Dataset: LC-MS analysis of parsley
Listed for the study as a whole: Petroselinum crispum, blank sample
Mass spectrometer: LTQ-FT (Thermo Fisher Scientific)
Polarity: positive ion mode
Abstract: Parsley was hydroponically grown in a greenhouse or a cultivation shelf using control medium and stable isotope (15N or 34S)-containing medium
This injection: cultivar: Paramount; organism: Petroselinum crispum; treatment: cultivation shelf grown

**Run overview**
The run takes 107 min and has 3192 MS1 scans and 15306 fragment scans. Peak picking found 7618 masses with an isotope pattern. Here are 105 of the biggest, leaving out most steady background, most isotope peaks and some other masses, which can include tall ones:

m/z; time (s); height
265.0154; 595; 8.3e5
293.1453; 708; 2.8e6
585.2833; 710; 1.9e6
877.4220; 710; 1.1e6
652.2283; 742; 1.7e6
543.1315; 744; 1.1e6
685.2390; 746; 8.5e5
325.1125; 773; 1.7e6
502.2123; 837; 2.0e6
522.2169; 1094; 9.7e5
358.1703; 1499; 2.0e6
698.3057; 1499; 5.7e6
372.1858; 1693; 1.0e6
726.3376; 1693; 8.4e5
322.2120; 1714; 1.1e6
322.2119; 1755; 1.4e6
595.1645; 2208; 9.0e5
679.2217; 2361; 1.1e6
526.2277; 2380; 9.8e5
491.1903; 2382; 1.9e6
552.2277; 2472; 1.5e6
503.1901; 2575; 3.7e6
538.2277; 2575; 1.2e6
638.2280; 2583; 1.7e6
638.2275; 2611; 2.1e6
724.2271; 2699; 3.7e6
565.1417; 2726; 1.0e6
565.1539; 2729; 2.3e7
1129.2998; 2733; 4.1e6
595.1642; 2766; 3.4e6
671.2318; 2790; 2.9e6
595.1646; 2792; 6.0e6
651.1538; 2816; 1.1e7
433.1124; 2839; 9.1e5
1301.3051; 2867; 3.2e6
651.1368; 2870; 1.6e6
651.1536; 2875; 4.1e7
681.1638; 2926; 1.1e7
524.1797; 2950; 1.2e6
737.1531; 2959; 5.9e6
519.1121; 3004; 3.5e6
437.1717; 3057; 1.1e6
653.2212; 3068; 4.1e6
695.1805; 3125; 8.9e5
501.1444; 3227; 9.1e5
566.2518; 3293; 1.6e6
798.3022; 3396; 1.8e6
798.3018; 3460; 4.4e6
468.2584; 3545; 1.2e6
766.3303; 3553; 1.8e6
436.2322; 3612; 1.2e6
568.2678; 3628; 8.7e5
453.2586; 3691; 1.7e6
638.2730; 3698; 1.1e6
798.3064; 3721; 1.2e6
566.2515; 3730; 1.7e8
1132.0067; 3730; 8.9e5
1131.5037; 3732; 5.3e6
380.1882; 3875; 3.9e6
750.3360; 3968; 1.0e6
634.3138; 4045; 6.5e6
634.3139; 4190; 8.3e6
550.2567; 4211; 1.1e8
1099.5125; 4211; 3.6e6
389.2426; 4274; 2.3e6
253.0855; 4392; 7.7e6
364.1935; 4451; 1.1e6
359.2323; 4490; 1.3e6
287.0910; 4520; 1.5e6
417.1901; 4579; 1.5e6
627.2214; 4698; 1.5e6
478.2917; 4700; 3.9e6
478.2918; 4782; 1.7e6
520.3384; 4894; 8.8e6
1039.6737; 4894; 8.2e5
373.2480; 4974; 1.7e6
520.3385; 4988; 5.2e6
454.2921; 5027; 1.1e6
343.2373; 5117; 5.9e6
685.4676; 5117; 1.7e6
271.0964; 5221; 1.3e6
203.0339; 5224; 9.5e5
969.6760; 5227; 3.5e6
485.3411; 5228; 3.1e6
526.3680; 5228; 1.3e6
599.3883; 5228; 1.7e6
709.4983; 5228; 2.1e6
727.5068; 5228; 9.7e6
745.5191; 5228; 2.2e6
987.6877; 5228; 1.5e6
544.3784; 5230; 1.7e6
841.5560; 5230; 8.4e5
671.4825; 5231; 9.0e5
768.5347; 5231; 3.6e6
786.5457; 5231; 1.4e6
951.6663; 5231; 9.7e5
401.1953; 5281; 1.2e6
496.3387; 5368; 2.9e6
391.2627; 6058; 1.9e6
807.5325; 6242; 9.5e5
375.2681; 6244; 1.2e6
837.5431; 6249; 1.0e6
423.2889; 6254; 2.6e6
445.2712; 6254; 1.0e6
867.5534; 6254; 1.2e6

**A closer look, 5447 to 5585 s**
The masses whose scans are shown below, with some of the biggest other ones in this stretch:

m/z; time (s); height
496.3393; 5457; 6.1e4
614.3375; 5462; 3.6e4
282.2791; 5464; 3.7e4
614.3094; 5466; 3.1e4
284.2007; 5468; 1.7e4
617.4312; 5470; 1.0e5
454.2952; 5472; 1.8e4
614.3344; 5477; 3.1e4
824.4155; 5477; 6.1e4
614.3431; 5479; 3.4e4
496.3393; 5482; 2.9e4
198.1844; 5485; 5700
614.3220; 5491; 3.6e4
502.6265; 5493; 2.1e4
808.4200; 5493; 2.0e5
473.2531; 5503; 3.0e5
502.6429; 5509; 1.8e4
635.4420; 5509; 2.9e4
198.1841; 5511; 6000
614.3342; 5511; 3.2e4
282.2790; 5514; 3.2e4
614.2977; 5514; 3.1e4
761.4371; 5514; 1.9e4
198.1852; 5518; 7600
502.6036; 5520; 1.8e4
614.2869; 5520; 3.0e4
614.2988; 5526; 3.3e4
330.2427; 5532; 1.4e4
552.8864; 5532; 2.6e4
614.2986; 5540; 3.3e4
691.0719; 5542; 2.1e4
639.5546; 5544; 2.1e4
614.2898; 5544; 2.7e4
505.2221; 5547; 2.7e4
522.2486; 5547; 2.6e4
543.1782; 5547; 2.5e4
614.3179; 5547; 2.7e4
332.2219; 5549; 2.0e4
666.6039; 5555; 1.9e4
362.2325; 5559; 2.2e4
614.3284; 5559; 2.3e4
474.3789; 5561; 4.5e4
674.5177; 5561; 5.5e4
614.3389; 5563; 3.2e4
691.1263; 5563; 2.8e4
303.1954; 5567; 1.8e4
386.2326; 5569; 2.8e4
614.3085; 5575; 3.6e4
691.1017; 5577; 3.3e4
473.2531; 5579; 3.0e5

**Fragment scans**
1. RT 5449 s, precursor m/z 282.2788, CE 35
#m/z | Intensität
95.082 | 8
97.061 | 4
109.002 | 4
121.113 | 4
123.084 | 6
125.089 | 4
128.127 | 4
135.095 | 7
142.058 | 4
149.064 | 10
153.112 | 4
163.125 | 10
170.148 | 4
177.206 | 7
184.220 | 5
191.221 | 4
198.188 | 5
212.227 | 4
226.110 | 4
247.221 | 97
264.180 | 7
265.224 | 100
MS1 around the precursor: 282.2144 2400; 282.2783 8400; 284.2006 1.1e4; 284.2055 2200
Best ion formula, uncertain: C18H36NO+. This scan alone may not settle the call. Some main peaks are unassigned, so the spectrum may be mixed.

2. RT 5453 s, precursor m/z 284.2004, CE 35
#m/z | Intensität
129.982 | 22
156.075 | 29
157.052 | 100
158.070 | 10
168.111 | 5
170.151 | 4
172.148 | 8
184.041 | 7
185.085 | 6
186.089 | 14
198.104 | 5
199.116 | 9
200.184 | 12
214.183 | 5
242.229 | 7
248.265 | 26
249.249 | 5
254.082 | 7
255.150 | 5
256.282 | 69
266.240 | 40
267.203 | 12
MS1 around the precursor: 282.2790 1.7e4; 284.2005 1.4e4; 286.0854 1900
Best ion formula, uncertain: C19H26NO+. Some main peaks are unassigned, so the spectrum may be mixed.

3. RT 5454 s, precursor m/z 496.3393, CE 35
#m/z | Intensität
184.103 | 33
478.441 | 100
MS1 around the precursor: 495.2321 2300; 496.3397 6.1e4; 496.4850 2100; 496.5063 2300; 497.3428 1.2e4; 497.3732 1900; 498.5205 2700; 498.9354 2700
Best ion formula, uncertain: C24H51NO7P+. This scan alone may not settle the call. Some main peaks are unassigned, so the spectrum may be mixed.

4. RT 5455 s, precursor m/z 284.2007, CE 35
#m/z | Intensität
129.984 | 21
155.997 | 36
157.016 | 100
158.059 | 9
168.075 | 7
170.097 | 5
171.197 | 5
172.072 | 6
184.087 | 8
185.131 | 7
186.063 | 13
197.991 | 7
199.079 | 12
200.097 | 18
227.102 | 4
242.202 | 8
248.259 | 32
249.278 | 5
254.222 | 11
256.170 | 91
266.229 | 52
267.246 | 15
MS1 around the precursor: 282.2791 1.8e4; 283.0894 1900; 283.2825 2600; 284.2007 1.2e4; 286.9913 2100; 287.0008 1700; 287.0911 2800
Mass differences fit C2H4 to 256.170. Small ions: 170.097 C12H12N+.

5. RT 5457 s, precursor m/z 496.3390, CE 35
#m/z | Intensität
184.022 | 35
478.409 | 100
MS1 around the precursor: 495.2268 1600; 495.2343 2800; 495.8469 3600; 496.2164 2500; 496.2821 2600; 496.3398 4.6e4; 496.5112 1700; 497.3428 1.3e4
Best ion formula, uncertain: C24H51NO7P+. This scan alone may not settle the call. Some main peaks are unassigned, so the spectrum may be mixed.

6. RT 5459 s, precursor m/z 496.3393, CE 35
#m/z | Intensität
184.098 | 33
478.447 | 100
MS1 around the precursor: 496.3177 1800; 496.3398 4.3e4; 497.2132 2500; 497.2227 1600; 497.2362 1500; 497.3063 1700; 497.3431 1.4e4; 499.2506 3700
Best ion formula, uncertain: C24H51NO7P+. This scan alone may not settle the call. Some main peaks are unassigned, so the spectrum may be mixed.

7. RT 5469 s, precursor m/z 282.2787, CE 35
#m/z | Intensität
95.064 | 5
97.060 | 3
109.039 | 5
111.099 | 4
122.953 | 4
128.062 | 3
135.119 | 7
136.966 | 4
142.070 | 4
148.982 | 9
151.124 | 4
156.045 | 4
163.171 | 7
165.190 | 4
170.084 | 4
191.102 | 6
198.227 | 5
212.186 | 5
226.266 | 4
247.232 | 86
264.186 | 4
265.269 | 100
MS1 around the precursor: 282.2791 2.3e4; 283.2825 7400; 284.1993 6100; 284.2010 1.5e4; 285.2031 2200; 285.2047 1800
Best ion formula, uncertain: C18H36NO+. This scan alone may not settle the call. Some main peaks are unassigned, so the spectrum may be mixed.

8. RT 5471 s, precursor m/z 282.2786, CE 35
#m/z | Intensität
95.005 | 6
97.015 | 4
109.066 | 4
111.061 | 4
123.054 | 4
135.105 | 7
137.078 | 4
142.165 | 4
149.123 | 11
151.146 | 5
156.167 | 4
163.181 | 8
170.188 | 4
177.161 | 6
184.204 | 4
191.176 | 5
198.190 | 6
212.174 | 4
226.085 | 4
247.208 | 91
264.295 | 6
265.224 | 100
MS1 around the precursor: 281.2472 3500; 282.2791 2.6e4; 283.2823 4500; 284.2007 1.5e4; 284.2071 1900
Best ion formula, uncertain: C18H36NO+. This scan alone may not settle the call. Some main peaks are unassigned, so the spectrum may be mixed.

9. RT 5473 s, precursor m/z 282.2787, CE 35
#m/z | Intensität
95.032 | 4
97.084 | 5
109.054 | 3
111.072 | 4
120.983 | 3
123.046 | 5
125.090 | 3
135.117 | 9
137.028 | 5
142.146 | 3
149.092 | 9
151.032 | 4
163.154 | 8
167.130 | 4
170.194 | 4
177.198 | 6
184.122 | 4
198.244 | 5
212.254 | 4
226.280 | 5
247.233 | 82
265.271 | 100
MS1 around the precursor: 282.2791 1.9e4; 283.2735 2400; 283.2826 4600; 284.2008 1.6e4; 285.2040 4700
Best ion formula, uncertain: C18H36NO+. This scan alone may not settle the call. Some main peaks are unassigned, so the spectrum may be mixed.

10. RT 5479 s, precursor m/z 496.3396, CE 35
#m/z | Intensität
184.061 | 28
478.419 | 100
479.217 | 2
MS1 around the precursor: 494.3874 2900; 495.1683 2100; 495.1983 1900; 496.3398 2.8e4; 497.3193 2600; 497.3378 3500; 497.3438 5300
Best ion formula, uncertain: C24H51NO7P+. This scan alone may not settle the call. Some main peaks are unassigned, so the spectrum may be mixed.

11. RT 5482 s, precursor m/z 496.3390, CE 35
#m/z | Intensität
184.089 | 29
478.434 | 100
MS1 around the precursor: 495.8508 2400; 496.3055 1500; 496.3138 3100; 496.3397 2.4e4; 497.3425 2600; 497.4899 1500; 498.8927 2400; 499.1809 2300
Best ion formula, uncertain: C24H51NO7P+. Some main peaks are unassigned, so the spectrum may be mixed.

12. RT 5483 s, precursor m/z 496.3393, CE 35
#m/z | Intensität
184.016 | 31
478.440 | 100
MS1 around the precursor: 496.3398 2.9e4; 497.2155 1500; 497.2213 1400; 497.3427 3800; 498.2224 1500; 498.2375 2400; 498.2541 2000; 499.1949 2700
Best ion formula, uncertain: C24H51NO7P+. Some main peaks are unassigned, so the spectrum may be mixed.

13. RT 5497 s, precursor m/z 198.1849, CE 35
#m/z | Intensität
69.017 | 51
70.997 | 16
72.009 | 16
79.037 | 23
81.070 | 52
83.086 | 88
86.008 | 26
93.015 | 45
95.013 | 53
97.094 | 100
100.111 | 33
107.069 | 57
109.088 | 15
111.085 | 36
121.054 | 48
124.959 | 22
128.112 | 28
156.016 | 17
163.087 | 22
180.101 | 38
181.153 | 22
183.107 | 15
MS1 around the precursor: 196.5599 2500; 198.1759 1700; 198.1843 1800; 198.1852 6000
Best ion formula, uncertain: C12H24NO+. Some main peaks are unassigned, so the spectrum may be mixed.

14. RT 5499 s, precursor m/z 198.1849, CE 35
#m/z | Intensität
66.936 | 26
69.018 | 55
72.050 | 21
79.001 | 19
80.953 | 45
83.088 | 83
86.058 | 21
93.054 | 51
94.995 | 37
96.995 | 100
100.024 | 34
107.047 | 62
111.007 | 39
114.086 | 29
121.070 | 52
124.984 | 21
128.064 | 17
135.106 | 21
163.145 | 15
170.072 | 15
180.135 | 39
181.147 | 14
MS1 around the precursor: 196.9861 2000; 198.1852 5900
Best ion formula, uncertain: C12H24NO+. Some main peaks are unassigned, so the spectrum may be mixed.

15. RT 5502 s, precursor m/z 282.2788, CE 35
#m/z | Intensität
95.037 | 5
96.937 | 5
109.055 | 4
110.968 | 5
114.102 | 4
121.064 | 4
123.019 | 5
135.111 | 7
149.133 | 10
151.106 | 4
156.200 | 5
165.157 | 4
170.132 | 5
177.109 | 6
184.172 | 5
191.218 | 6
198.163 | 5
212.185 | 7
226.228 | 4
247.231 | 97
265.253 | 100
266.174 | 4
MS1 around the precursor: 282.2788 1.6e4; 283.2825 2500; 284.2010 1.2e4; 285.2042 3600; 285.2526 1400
Ion formula C18H36NO+; adduct and structure open.
Peak formulas, by exact mass: 265.253 C18H33O+ (NH3 lost); 149.133 C11H17+

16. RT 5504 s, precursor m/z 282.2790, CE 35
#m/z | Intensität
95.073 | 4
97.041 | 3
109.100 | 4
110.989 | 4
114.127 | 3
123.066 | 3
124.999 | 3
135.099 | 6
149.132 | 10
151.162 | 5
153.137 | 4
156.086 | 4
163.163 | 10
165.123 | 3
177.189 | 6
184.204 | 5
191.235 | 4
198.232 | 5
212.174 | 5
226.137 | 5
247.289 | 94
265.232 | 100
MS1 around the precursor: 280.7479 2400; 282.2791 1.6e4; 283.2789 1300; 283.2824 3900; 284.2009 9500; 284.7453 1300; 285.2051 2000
Best ion formula, uncertain: C18H36NO+. Some main peaks are unassigned, so the spectrum may be mixed.

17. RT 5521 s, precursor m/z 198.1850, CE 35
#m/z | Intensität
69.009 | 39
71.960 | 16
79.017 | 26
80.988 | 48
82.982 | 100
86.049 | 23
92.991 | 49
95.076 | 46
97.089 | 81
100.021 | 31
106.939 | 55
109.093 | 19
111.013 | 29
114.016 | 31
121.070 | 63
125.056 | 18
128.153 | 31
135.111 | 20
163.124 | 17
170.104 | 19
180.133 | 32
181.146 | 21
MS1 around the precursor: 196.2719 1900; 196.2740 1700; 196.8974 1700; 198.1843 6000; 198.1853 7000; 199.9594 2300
Best ion formula, uncertain: C12H24NO+. Some main peaks are unassigned, so the spectrum may be mixed.

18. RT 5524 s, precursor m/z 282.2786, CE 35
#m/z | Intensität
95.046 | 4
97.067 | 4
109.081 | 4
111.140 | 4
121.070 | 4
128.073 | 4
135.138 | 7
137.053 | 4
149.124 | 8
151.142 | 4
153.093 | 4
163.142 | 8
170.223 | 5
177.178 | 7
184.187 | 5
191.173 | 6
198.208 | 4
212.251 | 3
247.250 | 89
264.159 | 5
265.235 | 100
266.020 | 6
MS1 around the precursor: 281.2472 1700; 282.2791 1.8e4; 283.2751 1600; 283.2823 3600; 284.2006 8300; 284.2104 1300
Ion formula C18H36NO+; adduct and structure open. This scan alone may not settle the call. Some main peaks are unassigned, so the spectrum may be mixed.

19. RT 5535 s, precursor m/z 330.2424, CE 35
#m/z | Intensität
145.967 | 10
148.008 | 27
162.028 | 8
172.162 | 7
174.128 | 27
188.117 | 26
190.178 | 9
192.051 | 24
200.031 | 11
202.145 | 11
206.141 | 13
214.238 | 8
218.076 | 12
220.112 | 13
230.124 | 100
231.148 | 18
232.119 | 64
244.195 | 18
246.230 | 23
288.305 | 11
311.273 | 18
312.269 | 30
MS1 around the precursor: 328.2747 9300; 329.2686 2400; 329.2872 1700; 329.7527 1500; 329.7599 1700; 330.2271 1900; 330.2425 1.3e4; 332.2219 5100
Best ion formula, uncertain: C21H32NO2+. This scan alone may not settle the call. Some main peaks are unassigned, so the spectrum may be mixed.

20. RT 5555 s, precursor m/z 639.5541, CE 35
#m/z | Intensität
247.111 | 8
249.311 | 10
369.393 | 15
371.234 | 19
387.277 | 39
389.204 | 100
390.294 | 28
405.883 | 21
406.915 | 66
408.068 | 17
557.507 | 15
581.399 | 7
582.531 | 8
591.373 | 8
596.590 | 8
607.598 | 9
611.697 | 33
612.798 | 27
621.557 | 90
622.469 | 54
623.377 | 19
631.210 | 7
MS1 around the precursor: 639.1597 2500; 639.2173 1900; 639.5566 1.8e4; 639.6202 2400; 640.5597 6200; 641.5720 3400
Best ion formula, uncertain: C39H75O6+. This scan alone may not settle the call. Some main peaks are unassigned, so the spectrum may be mixed.

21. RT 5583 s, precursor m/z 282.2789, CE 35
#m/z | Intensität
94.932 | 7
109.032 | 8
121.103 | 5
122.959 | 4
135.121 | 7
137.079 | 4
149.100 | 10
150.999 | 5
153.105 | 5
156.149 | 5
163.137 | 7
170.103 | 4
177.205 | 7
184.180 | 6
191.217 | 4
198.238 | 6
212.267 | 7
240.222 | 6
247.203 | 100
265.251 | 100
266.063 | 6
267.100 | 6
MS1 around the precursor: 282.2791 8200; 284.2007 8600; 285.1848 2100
Best ion formula, uncertain: C18H36NO+. Some main peaks are unassigned, so the spectrum may be mixed.

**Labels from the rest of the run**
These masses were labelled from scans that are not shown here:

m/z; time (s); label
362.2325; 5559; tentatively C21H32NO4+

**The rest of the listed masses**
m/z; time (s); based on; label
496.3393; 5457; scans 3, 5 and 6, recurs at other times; tentatively C24H51NO7P+ (the spectrum may be mixed) (perhaps background, or a peak's tail)
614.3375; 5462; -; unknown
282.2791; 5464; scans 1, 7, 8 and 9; tentatively C18H36NO+ (the spectrum may be mixed)
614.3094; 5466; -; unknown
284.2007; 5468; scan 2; tentatively C19H26NO+ (the spectrum may be mixed)
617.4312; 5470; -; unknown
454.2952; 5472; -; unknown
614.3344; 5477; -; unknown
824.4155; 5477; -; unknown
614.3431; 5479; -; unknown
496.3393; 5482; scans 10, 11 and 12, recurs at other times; tentatively C24H51NO7P+ (the spectrum may be mixed) (perhaps background, or a peak's tail)
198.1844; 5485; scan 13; tentatively C12H24NO+ (the spectrum may be mixed)
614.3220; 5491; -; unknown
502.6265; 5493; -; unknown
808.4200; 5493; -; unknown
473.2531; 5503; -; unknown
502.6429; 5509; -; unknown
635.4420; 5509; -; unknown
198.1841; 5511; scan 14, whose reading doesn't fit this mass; unknown
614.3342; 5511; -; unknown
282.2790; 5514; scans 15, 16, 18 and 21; C18H36NO+
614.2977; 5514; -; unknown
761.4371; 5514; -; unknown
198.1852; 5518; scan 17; tentatively C12H24NO+ (the spectrum may be mixed)
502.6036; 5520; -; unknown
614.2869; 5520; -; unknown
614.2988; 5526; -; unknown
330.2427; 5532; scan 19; tentatively C21H32NO2+ (the spectrum may be mixed)
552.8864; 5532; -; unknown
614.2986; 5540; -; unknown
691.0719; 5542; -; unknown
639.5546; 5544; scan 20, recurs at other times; tentatively C39H75O6+ (the spectrum may be mixed) (perhaps background, or a peak's tail)
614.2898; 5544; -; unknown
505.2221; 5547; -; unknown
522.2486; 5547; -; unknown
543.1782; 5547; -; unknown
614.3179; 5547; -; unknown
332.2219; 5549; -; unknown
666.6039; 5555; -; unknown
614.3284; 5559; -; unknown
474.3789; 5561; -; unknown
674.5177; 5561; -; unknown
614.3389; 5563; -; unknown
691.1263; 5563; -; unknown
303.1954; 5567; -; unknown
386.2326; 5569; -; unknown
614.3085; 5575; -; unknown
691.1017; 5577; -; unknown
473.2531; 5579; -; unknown